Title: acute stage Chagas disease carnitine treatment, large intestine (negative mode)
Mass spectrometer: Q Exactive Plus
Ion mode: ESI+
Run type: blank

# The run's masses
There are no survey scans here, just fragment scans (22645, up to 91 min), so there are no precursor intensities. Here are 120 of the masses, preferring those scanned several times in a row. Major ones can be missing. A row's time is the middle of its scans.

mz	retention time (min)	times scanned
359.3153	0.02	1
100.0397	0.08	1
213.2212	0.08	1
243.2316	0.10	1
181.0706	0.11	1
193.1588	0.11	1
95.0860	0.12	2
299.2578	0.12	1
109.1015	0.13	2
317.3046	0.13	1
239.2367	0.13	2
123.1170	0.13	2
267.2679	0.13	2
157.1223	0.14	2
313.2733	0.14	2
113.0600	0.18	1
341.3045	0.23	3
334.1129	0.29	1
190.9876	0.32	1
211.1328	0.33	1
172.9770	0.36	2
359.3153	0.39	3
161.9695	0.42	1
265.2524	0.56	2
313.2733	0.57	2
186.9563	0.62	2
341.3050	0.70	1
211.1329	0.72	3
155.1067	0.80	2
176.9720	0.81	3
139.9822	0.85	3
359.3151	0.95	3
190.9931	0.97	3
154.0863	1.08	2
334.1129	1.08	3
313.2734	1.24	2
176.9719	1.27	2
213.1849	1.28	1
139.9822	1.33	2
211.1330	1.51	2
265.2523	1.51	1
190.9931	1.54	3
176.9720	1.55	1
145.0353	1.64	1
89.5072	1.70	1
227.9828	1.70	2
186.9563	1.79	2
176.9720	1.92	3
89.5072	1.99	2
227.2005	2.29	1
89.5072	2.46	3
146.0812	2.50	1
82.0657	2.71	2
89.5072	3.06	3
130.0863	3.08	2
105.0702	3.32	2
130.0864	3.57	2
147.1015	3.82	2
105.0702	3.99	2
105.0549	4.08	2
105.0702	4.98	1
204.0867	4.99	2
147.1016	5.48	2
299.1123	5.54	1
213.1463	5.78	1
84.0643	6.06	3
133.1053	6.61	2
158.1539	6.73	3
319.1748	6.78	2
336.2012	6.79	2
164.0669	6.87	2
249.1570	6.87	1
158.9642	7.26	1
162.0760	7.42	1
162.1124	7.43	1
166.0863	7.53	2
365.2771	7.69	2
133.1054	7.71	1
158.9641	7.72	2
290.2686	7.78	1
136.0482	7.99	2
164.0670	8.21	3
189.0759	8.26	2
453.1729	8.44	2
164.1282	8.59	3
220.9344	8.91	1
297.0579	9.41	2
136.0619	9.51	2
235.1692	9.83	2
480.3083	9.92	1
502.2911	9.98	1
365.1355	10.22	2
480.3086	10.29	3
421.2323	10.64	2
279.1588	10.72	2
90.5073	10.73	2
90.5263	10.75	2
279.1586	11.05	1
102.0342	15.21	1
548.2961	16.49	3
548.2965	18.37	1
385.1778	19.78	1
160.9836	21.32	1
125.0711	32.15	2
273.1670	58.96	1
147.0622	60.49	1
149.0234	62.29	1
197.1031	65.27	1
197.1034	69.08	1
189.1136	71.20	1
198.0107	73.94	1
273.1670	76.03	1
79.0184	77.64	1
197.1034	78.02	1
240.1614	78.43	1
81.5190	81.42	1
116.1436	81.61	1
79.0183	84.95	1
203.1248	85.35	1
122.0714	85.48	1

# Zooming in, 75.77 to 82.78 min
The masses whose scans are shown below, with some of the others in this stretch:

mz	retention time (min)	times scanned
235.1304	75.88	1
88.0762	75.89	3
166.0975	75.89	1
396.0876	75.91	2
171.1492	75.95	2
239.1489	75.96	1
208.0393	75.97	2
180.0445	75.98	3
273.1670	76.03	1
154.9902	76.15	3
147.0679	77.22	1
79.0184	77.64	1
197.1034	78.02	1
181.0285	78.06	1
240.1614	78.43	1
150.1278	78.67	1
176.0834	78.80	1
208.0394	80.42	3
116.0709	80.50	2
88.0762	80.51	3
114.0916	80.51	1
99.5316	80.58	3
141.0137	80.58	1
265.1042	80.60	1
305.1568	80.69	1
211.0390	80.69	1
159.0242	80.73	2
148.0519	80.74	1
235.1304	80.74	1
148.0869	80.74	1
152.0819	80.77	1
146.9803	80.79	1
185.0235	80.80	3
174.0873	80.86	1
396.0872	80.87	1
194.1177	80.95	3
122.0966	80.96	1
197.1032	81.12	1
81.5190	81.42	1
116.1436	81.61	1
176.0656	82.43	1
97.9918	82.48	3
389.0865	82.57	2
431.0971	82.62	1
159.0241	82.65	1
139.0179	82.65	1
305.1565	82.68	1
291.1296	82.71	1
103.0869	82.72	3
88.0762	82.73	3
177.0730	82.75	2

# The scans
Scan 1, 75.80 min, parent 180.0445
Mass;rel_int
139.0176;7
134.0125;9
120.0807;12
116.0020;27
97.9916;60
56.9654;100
Likely calcium adduct ion: CaC6H10N3O+.

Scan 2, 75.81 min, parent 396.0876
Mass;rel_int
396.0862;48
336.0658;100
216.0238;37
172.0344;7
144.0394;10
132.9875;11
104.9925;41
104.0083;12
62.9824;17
Mass differences fit C2H4O2 to 336.0658, C6H12O6 to 216.0238.

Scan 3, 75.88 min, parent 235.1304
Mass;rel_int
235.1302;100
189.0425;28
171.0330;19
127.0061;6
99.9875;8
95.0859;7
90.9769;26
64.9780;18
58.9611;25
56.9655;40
Low-mass fragments fit 95.0859 C7H11+.

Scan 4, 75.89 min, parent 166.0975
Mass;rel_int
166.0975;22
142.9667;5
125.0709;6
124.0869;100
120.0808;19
Ion C8H12N3O+, likely [M+H]+ of C8H11N3O; structure open. Class: Organonitrogen compounds.

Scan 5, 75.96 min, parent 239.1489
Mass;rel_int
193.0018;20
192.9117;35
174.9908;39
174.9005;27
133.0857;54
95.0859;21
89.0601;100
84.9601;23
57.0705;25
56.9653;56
Assigned product ions: 133.0857 C6H13O3+, 95.0859 C7H11+, 89.0601 C4H9O2+, 57.0705 C4H9+. Tentatively pentaethylene glycol, OCCOCCOCCOCCOCCO or a related isomer (C10H22O6, [M+H]+).

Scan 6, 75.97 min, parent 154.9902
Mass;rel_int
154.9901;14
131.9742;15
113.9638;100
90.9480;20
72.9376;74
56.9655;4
Likely inorganic or metal-containing ion.

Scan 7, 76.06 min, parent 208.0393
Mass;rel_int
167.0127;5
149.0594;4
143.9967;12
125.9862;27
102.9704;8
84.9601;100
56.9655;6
Likely inorganic or metal-containing ion.

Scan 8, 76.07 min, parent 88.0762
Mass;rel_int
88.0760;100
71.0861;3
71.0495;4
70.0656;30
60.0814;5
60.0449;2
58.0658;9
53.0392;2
Fragment formulas: 71.0495 C4H7O+, 70.0656 C4H8N+, 60.0814 C3H10N+, 58.0658 C3H8N+. Ion C4H10NO+, likely [M+H]+ of C4H9NO; structure open.
Possible structures for C4H9NO [M+H]+ (probability): 2-methylazetidin-2-ol, CC1(O)CCN1: 0.07; 3-aminobut-3-en-2-ol, C=C(N)C(C)O: 0.05; 1-imino-2-methylpropan-2-ol, CC(C)(O)C=N: 0.03; not listed: 0.85

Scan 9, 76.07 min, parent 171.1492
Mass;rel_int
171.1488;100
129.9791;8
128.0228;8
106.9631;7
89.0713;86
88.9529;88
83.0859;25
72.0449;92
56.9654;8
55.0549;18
Peaks explained: 89.0713 C3H9N2O+, 72.0449 C3H6NO+. Ion C9H19N2O+, likely [M+H]+ of C9H18N2O; structure open.
Possible structures for C9H18N2O [M+H]+ (probability): 3-Cyclohexyl-1,1-dimethylurea, CN(C)C(=O)NC1CCCCC1: 0.28; not listed: 0.72

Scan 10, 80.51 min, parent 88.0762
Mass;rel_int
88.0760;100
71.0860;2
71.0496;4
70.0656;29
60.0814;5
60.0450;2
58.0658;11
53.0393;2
Ion C4H10NO+, likely [M+H]+ of C4H9NO; structure open.
Possible structures for C4H9NO [M+H]+ (probability): 2-methylazetidin-2-ol, CC1(O)CCN1: 0.07; 3-aminobut-3-en-2-ol, C=C(N)C(C)O: 0.05; 1-imino-2-methylpropan-2-ol, CC(C)(O)C=N: 0.03; not listed: 0.85

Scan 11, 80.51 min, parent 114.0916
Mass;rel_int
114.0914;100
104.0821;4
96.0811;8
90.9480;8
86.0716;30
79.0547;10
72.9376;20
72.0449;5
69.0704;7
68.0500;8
Fragment formulas: 96.0811 C6H10N+, 79.0547 C6H7+, 72.0449 C3H6NO+, 69.0704 C5H9+, 68.0500 C4H6N+. Tentatively Caprolactam, OC1=NCCCCC1 (C6H11NO, [M+H]+).

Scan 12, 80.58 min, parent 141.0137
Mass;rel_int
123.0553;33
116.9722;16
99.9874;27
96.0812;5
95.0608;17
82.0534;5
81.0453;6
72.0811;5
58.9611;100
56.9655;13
No annotation.

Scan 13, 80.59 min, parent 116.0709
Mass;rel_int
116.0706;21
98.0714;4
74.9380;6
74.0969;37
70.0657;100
[M+H]+ of C5H9NO2, probably Proline, O=C(O)C1CCCN1. Class: Carboxylic acids and derivatives.
Possible structures for C5H9NO2 [M+H]+ (probability): Proline, O=C(O)C1CCCN1: 0.81; 2-(prop-1-enylamino)acetic acid, CC=CNCC(=O)O: 0.03; not listed: 0.16

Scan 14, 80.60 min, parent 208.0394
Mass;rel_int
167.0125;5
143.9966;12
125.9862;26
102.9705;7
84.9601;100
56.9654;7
Likely inorganic or metal-containing ion.

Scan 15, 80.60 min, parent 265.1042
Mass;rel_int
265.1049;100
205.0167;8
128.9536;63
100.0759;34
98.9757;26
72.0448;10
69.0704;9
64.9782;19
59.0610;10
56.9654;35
Low-mass fragments fit 100.0759 C5H10NO+, 72.0448 C3H6NO+.

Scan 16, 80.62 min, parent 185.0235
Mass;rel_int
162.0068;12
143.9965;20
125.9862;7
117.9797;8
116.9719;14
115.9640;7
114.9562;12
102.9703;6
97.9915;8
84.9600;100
Likely inorganic or metal-containing ion.

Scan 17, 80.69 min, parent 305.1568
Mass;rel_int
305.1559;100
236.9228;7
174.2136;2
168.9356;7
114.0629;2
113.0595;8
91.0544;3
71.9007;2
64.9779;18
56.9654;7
Low-mass fragments fit 113.0595 C6H9O2+, 91.0544 C7H7+.

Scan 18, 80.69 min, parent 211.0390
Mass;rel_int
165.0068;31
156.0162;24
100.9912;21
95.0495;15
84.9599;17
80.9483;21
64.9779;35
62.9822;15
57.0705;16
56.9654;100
Unassigned.

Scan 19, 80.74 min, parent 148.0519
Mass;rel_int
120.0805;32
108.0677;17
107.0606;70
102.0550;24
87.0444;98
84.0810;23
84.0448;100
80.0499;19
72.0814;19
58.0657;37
Low-mass fragments fit 84.0810 C5H10N+, 84.0448 C4H6NO+, 80.0499 C5H6N+.

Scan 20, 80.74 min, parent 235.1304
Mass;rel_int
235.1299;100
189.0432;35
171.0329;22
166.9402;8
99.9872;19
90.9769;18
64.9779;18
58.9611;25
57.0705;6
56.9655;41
Unassigned.

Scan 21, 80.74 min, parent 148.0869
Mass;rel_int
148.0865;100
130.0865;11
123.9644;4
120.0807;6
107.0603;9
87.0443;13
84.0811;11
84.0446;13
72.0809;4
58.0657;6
Ion formula probably C8H10N3+.

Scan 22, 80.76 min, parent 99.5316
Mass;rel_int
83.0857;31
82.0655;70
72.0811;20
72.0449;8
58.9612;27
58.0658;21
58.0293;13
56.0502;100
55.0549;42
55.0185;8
Unknown.

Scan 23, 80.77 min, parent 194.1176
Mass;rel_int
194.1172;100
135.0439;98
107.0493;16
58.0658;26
Fragments: 135.0439 C8H7O2+, 107.0493 C7H7O+, 58.0658 C3H8N+. Tentatively (4-carboxyphenyl)methyl-trimethylazanium, C[N+](C)(C)Cc1ccc(C(=O)O)cc1 (C11H16NO2, [M]+).
Possible structures for C11H16NO2 [M]+ (probability): (4-carboxyphenyl)methyl-trimethylazanium, C[N+](C)(C)Cc1ccc(C(=O)O)cc1: 0.58; (3-carboxyphenyl)methyl-trimethylazanium, C[N+](C)(C)Cc1cccc(C(=O)O)c1: 0.06; not listed: 0.36

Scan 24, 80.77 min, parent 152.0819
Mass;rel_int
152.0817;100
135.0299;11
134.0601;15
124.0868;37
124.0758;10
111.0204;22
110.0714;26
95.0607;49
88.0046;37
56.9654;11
Ion formula probably C7H10N3O+.

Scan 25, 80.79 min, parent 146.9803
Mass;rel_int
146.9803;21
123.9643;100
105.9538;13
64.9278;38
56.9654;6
Likely inorganic or metal-containing ion.

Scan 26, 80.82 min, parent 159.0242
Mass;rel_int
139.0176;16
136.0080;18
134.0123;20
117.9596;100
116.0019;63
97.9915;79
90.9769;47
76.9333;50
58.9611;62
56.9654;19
Mass differences fit HF to 139.0176.

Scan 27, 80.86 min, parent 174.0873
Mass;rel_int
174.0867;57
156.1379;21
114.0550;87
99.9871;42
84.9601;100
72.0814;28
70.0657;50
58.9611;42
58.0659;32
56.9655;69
Ion formula probably C6H12N3O3+. The call may need more than this one scan. Much of the strong signal is not assigned to this ion.

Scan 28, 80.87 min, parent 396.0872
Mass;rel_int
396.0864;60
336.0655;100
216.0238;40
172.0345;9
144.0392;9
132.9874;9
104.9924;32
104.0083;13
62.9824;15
Mass differences fit C2H4O2 to 336.0655, C6H12O6 to 216.0238.

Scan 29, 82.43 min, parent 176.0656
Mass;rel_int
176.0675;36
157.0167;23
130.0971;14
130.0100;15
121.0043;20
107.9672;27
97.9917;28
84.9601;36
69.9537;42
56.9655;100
Unassigned.

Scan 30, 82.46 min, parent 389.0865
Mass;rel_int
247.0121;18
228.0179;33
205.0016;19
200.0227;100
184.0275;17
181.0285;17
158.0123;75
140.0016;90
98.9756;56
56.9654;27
Likely calcium adduct ion: CaC13H21N2O9+.

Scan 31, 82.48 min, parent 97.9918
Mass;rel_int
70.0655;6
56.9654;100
Likely inorganic or metal-containing ion.

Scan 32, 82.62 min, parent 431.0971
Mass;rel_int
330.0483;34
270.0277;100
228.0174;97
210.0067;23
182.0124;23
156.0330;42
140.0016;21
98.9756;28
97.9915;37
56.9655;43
Likely calcium adduct ion: CaC15H23N2O10+.

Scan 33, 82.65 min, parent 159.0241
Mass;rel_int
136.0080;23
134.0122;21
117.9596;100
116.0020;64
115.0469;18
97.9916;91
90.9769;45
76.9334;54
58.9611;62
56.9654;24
No confident match or formula.

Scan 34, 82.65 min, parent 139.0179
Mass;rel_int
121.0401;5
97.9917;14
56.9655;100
Likely calcium adduct ion: CaC4H7N2O+.

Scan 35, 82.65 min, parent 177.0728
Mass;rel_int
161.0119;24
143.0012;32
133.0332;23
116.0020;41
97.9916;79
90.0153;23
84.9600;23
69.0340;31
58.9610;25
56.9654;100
Unassigned.

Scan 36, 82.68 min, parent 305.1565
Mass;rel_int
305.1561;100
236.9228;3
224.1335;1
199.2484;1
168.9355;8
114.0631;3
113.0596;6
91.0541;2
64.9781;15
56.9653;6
Low-mass fragments fit 113.0596 C6H9O2+, 91.0541 C7H7+.

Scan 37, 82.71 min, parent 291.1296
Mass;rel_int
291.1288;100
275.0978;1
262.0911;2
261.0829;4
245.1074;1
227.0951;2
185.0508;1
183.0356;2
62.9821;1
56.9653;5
Fragment formulas: 261.0829 C18H14P+, 185.0508 C12H10P+, 183.0356 C12H8P+. Ion formula C20H20P+; adduct and structure open.

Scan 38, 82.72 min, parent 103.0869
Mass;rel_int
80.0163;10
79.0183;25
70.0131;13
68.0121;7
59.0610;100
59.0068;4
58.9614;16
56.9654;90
Ion formula probably C4H11N2O+. This ion alone may not settle the call. Much of the strong signal is not assigned to this ion.

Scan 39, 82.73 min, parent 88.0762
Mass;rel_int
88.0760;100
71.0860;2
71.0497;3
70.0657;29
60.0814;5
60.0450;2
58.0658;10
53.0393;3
Peaks explained: 71.0497 C4H7O+, 70.0657 C4H8N+, 60.0814 C3H10N+, 58.0658 C3H8N+. Ion C4H10NO+, likely [M+H]+ of C4H9NO; structure open.
Possible structures for C4H9NO [M+H]+ (probability): 2-methylazetidin-2-ol, CC1(O)CCN1: 0.07; 3-aminobut-3-en-2-ol, C=C(N)C(C)O: 0.05; 1-imino-2-methylpropan-2-ol, CC(C)(O)C=N: 0.03; not listed: 0.85

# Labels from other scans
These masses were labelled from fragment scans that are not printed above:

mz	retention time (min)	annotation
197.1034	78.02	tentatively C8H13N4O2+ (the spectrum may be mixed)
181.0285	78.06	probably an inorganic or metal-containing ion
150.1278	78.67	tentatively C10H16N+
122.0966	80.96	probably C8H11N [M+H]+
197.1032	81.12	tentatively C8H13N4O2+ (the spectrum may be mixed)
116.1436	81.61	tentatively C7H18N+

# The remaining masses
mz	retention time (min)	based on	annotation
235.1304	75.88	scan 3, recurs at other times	unknown (perhaps background, or a peak's tail)
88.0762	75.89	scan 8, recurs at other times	probably C4H9NO [M+H]+ (perhaps background, or a peak's tail)
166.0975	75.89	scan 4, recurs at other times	probably C8H11N3O [M+H]+ (perhaps background, or a peak's tail)
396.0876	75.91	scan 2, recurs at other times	unknown (perhaps background, or a peak's tail)
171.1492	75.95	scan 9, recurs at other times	probably C9H18N2O [M+H]+ (perhaps background, or a peak's tail)
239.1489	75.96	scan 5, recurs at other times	tentatively pentaethylene glycol or an isomer, C10H22O6 [M+H]+, usually a lab contaminant (perhaps background, or a peak's tail)
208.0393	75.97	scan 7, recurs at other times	probably an inorganic or metal-containing ion (perhaps background, or a peak's tail)
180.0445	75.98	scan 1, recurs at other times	probably a calcium adduct ion (perhaps background, or a peak's tail)
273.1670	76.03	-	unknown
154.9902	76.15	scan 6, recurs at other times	probably an inorganic or metal-containing ion (perhaps background, or a peak's tail)
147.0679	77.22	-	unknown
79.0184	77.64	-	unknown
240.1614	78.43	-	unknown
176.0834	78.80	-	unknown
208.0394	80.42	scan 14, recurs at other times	probably an inorganic or metal-containing ion (perhaps background, or a peak's tail)
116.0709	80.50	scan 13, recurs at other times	likely Proline, C5H9NO2 [M+H]+ (perhaps background, or a peak's tail)
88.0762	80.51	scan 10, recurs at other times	probably C4H9NO [M+H]+ (perhaps background, or a peak's tail)
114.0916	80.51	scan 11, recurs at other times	tentatively Caprolactam, C6H11NO [M+H]+, usually a lab contaminant (perhaps background, or a peak's tail)
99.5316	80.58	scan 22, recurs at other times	unknown (perhaps background, or a peak's tail)
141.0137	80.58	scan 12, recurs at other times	unknown (perhaps background, or a peak's tail)
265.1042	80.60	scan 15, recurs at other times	unknown (perhaps background, or a peak's tail)
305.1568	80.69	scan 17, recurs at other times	unknown (perhaps background, or a peak's tail)
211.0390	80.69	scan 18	unknown
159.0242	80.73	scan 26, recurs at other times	unknown (perhaps background, or a peak's tail)
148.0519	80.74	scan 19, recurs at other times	unknown (perhaps background, or a peak's tail)
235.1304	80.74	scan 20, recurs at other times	unknown (perhaps background, or a peak's tail)
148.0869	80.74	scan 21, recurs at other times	tentatively C8H10N3+ (perhaps background, or a peak's tail)
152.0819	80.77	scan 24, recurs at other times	tentatively C7H10N3O+ (perhaps background, or a peak's tail)
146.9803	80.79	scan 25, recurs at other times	probably an inorganic or metal-containing ion (perhaps background, or a peak's tail)
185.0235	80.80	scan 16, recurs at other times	probably an inorganic or metal-containing ion (perhaps background, or a peak's tail)
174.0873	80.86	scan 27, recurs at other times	tentatively C6H12N3O3+ (the spectrum may be mixed) (perhaps background, or a peak's tail)
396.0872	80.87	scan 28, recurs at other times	unknown (perhaps background, or a peak's tail)
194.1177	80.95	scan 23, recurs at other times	tentatively (4-carboxyphenyl)methyl-trimethylazanium, C11H16NO2 [M]+, usually a lab contaminant (perhaps background, or a peak's tail)
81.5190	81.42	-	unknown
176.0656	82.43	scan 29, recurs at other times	unknown (perhaps background, or a peak's tail)
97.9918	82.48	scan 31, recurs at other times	probably an inorganic or metal-containing ion (perhaps background, or a peak's tail)
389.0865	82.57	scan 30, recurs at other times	probably a calcium adduct ion (perhaps background, or a peak's tail)
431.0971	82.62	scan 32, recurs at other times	probably a calcium adduct ion (perhaps background, or a peak's tail)
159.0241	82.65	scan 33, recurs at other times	unknown (perhaps background, or a peak's tail)
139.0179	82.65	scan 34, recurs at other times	probably a calcium adduct ion (perhaps background, or a peak's tail)
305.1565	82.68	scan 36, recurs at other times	unknown (perhaps background, or a peak's tail)
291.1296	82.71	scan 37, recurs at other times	probably C20H20P+ (perhaps background, or a peak's tail)
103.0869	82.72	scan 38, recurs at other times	tentatively C4H11N2O+ (the spectrum may be mixed) (perhaps background, or a peak's tail)
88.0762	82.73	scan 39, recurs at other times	probably C4H9NO [M+H]+ (perhaps background, or a peak's tail)
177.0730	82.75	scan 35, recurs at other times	unknown (perhaps background, or a peak's tail)